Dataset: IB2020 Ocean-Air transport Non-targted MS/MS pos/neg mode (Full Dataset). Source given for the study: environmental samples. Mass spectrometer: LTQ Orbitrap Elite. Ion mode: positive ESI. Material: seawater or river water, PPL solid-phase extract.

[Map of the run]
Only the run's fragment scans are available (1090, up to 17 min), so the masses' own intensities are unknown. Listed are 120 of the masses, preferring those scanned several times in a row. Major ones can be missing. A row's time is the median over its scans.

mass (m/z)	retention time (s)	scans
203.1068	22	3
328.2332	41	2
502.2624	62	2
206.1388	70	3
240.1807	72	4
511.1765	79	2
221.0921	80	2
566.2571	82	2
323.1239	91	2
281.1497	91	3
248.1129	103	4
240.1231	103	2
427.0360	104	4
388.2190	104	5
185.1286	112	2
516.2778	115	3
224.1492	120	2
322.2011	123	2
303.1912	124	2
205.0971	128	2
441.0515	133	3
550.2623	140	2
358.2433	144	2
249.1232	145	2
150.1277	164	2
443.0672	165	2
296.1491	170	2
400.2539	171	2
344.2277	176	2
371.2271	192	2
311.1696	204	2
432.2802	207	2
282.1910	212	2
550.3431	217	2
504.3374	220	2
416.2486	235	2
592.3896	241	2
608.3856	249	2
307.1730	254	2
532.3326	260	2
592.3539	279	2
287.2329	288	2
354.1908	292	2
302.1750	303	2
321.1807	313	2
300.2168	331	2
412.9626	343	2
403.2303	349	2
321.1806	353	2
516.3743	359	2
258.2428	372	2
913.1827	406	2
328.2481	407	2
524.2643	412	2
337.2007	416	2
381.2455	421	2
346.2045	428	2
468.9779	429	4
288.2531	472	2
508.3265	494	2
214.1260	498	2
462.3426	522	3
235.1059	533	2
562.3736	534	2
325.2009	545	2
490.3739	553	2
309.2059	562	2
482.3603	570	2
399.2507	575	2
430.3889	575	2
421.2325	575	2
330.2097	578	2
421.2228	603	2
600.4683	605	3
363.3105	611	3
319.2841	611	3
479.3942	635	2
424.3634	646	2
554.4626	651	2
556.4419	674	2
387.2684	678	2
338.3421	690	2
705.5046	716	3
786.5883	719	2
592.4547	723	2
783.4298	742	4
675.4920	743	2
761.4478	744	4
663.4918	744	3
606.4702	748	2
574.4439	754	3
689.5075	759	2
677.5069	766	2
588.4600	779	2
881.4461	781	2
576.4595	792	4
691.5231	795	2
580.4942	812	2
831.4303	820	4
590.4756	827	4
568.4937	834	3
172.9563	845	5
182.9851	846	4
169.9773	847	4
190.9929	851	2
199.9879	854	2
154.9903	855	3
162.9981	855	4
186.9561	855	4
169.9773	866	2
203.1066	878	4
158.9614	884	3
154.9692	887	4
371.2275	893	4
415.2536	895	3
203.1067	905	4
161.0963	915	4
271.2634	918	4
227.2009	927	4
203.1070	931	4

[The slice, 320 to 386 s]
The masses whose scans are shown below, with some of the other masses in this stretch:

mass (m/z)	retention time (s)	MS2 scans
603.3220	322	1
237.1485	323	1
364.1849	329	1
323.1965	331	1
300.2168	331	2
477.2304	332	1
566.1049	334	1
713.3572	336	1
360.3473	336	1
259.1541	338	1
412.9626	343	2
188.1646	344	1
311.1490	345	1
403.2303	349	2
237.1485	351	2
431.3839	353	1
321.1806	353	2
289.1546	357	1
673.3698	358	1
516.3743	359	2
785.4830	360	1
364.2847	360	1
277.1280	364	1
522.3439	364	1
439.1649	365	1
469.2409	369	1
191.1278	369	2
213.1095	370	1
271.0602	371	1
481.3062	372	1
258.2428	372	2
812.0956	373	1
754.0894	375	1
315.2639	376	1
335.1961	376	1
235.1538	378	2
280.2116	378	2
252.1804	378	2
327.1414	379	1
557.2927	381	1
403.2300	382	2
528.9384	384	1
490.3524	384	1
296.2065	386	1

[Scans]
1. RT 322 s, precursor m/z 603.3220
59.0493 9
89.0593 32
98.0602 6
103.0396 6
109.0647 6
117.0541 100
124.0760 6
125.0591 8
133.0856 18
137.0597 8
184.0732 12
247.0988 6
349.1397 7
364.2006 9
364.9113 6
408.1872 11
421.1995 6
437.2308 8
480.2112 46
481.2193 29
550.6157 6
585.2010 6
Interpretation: [M+H]+ of C26H50O15; best candidate, uncertain: O=C(O)CCOCCOCCOCCOCCOCCOCCOCCOCCOCCOCCOCCC(=O)O. This scan alone may not settle the call. Estimated probability 0.50.
Fragment ions:
137.0597 C8H9O2+
133.0856 C6H13O3+
125.0591 C7H9O2+
117.0541 C5H9O3+
109.0647 C7H9O+
89.0593 C4H9O2+
59.0493 C3H7O+
Possible structures for C26H50O15 [M+H]+ (probability):
O=C(O)CCOCCOCCOCCOCCOCCOCCOCCOCCOCCOCCOCCC(=O)O, p=50%
none of these, p=50%

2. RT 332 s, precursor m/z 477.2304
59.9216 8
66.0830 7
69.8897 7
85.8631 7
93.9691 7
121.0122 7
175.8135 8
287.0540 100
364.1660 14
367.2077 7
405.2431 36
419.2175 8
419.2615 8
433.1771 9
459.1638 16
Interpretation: Ion formula C20H38NaO11+; adduct and structure open. This ion alone may not settle the call.

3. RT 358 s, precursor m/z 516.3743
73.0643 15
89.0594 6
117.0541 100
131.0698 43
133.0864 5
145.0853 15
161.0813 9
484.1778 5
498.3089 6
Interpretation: Ion C24H54NO10+, likely [M+NH4]+ of C24H50O10; structure open. Estimated probability 0.86.
Fragment ions:
145.0853 C7H13O3+
131.0698 C6H11O3+
117.0541 C5H9O3+
89.0594 C4H9O2+
73.0643 C4H9O+

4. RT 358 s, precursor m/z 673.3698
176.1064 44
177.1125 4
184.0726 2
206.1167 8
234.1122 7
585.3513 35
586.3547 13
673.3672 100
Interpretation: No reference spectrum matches. Formula candidates: C36H53N2O10+ 0.28.

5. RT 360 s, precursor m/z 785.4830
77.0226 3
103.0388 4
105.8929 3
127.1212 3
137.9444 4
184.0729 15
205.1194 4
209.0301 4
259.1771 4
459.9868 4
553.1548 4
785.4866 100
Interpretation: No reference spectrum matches. Formula: undetermined. By mass alone: 103.0388 C4H7O3+, 77.0226 C2H5O3+.

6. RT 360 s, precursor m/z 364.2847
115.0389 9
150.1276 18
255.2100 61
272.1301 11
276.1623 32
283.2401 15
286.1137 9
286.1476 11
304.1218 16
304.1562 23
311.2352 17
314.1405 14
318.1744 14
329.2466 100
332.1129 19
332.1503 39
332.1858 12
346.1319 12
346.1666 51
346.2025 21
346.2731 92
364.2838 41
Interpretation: Ion formula C22H38NO3+; adduct and structure open. This scan alone may not settle the call. Estimated probability 0.98.
Fragment ions:
364.2838 precursor
346.2731 C22H36NO2+ loss of H2O
329.2466 C22H33O2+ loss of H2O + NH3
311.2352 C22H31O+ loss of 2 H2O + NH3
283.2401 C21H31+
255.2100 C19H27+
150.1276 C10H16N+
115.0389 C5H7O3+

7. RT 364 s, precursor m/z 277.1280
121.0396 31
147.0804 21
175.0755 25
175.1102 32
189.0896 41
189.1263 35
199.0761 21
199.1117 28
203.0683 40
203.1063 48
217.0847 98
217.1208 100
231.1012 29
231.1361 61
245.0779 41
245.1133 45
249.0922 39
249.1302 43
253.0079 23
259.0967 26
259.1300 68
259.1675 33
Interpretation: Ion formula probably C12H21O7+. This scan alone may not settle the call.

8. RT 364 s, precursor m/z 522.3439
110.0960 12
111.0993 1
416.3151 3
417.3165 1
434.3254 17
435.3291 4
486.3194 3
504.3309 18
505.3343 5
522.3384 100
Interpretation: Ion formula probably C29H48NO7+. Estimated probability 0.70.
Fragment ions:
522.3384 precursor
504.3309 C29H46NO6+ loss of H2O
486.3194 C29H44NO5+ loss of 2 H2O
434.3254 C26H44NO4+ loss of C3H4O3
416.3151 C26H42NO3+
110.0960 C7H12N+

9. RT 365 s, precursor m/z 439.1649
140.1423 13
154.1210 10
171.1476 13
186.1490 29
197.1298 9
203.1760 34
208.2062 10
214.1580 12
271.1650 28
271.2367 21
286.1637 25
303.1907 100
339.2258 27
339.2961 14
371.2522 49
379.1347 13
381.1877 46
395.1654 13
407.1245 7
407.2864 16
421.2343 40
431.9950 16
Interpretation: Ion formula probably C22H24ClN6O2+. This scan alone may not settle the call.

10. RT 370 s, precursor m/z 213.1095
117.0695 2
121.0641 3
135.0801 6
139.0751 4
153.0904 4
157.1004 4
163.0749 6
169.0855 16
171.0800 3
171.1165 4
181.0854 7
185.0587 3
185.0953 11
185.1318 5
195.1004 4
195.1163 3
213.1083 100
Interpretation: Ion formula C9H18NaO4+; adduct and structure open. This ion alone may not settle the call.

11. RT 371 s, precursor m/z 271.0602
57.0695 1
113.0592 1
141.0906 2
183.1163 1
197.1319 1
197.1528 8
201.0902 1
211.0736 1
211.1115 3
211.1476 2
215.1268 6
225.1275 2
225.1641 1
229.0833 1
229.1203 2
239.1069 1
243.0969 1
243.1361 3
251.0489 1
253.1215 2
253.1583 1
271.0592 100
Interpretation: Ion formula probably C15H11O5+. The call may need more than this one scan.

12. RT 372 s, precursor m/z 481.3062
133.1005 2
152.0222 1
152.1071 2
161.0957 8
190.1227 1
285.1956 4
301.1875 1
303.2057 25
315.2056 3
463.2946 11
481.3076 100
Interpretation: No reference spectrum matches. Formula: undetermined. Neutral losses: H2O to 463.2946. By mass alone: 133.1005 C10H13+.

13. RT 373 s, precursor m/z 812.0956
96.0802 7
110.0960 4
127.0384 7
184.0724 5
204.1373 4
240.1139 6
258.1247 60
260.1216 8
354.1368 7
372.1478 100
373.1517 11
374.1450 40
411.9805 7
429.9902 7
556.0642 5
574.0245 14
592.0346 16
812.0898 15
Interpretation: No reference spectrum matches. Formula: undetermined. By mass alone: 127.0384 C6H7O3+, 96.0802 C6H10N+.

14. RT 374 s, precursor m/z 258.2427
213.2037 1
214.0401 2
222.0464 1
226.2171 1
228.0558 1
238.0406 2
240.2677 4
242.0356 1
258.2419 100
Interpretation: Ion formula probably C15H32NO2+. This scan alone may not settle the call.

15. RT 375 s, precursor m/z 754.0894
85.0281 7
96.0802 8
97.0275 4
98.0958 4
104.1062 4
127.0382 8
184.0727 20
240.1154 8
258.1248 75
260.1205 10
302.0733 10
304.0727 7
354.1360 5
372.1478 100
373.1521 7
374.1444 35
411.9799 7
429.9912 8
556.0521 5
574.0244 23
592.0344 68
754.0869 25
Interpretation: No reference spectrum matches. Formula: undetermined. Neutral losses: C6H10O5 to 592.0344, C6H12O6 to 574.0244. By mass alone: 127.0382 C6H7O3+, 96.0802 C6H10N+, 85.0281 C4H5O2+.

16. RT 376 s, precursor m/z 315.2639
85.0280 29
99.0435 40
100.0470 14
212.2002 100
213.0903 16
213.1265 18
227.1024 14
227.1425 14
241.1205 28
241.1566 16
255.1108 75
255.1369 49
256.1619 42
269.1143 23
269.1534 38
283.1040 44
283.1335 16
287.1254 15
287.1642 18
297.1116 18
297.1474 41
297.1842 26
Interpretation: Ion formula probably C17H35N2O3+. This scan alone may not settle the call.

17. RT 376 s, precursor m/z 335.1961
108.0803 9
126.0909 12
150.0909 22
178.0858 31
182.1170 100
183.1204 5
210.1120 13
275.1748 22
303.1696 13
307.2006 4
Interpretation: Ion C18H27N2O4+, likely [M+H]+ of C18H26N2O4; structure open. Estimated probability 0.85.
Fragment ions:
307.2006 C17H27N2O3+ loss of CO
303.1696 C17H23N2O3+ loss of CH4O
275.1748 C16H23N2O2+ loss of C2H4O2
210.1120 C11H16NO3+
182.1170 C10H16NO2+
178.0858 C10H12NO2+
150.0909 C9H12NO+
126.0909 C7H12NO+
108.0803 C7H10N+

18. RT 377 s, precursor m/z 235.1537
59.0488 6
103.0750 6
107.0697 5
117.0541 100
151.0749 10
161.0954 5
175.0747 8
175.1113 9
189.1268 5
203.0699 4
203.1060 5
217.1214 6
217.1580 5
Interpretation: Ion C11H23O5+, likely [M+H]+ of C11H22O5; structure open. Estimated probability 0.77.
Fragment ions:
151.0749 C9H11O2+
117.0541 C5H9O3+
107.0697 C4H11O3+
103.0750 C5H11O2+
59.0488 C3H7O+

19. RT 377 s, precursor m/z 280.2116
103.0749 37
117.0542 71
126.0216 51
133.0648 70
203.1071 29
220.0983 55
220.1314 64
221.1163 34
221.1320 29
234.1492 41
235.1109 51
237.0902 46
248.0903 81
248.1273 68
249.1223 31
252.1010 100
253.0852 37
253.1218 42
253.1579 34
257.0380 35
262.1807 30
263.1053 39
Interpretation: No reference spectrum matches. Formula: undetermined. By mass alone: 103.0749 C5H11O2+.

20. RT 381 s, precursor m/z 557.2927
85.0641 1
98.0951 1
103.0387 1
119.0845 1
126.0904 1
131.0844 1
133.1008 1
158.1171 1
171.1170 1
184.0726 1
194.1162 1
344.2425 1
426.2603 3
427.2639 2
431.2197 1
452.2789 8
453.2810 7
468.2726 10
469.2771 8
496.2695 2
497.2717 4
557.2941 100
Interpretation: Ion formula C26H46NaO11+; adduct and structure open. This ion alone may not settle the call. Estimated probability 0.95.
Fragment ions:
557.2941 precursor
469.2771 C25H41O8+
453.2810 C23H42NaO7+
427.2639 C21H40NaO7+
426.2603 C23H38O7+•
171.1170 C13H15+
133.1008 C10H13+
131.0844 C10H11+
119.0845 C9H11+
103.0387 C4H7O3+
85.0641 C5H9O+

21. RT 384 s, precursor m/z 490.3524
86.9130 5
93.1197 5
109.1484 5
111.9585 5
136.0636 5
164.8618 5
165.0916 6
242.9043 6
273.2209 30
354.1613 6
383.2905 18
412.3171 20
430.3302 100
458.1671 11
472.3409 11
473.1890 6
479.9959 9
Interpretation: Ion formula probably C29H48NO5+. This scan alone may not settle the call. Estimated probability 0.90.
Fragment ions:
472.3409 C29H46NO4+ loss of H2O
430.3302 C27H44NO3+ loss of C2H4O2
273.2209 C19H29O+
Possible structures for C29H47NO5 [M+H]+ (probability):
CC(=O)OC1CC2C3CCC4C(=O)C(O)CCC4(C)C3CCC2(C)C1C(C)C1NCC(C)CC1O, p=12%
none of these, p=88%

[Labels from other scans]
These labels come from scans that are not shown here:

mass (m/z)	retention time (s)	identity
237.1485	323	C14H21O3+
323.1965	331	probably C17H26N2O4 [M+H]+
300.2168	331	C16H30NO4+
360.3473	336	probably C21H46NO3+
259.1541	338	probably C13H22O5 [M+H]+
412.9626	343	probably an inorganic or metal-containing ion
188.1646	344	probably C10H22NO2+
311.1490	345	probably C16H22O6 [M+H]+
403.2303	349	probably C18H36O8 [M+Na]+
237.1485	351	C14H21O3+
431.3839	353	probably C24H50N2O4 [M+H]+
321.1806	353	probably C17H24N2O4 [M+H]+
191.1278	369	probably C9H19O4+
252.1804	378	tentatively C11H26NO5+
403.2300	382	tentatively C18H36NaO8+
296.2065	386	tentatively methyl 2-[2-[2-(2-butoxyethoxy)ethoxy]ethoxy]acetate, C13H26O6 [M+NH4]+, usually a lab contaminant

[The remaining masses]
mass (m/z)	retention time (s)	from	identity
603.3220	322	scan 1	tentatively O=C(O)CCOCCOCCOCCOCCOCCOCCOCCOCCOCCOCCOCCC(=O)O, C26H50O15 [M+H]+, usually a lab contaminant
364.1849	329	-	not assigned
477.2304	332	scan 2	probably C20H38NaO11+
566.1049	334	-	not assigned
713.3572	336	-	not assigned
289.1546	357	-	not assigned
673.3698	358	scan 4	not assigned
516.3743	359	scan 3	probably C24H50O10 [M+NH4]+
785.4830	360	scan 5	not assigned
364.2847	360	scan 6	probably C22H38NO3+
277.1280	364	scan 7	tentatively C12H21O7+
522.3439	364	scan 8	tentatively C29H48NO7+
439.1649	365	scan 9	tentatively C22H24ClN6O2+
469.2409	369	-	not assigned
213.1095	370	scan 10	probably C9H18NaO4+
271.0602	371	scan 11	tentatively C15H11O5+
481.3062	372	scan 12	not assigned
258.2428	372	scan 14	tentatively C15H32NO2+
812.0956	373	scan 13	not assigned
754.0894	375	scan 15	not assigned
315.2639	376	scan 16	tentatively C17H35N2O3+
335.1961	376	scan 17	probably C18H26N2O4 [M+H]+
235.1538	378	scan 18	probably C11H22O5 [M+H]+
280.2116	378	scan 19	not assigned
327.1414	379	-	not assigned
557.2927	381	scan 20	probably C26H46NaO11+
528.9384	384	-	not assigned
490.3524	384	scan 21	tentatively C29H48NO5+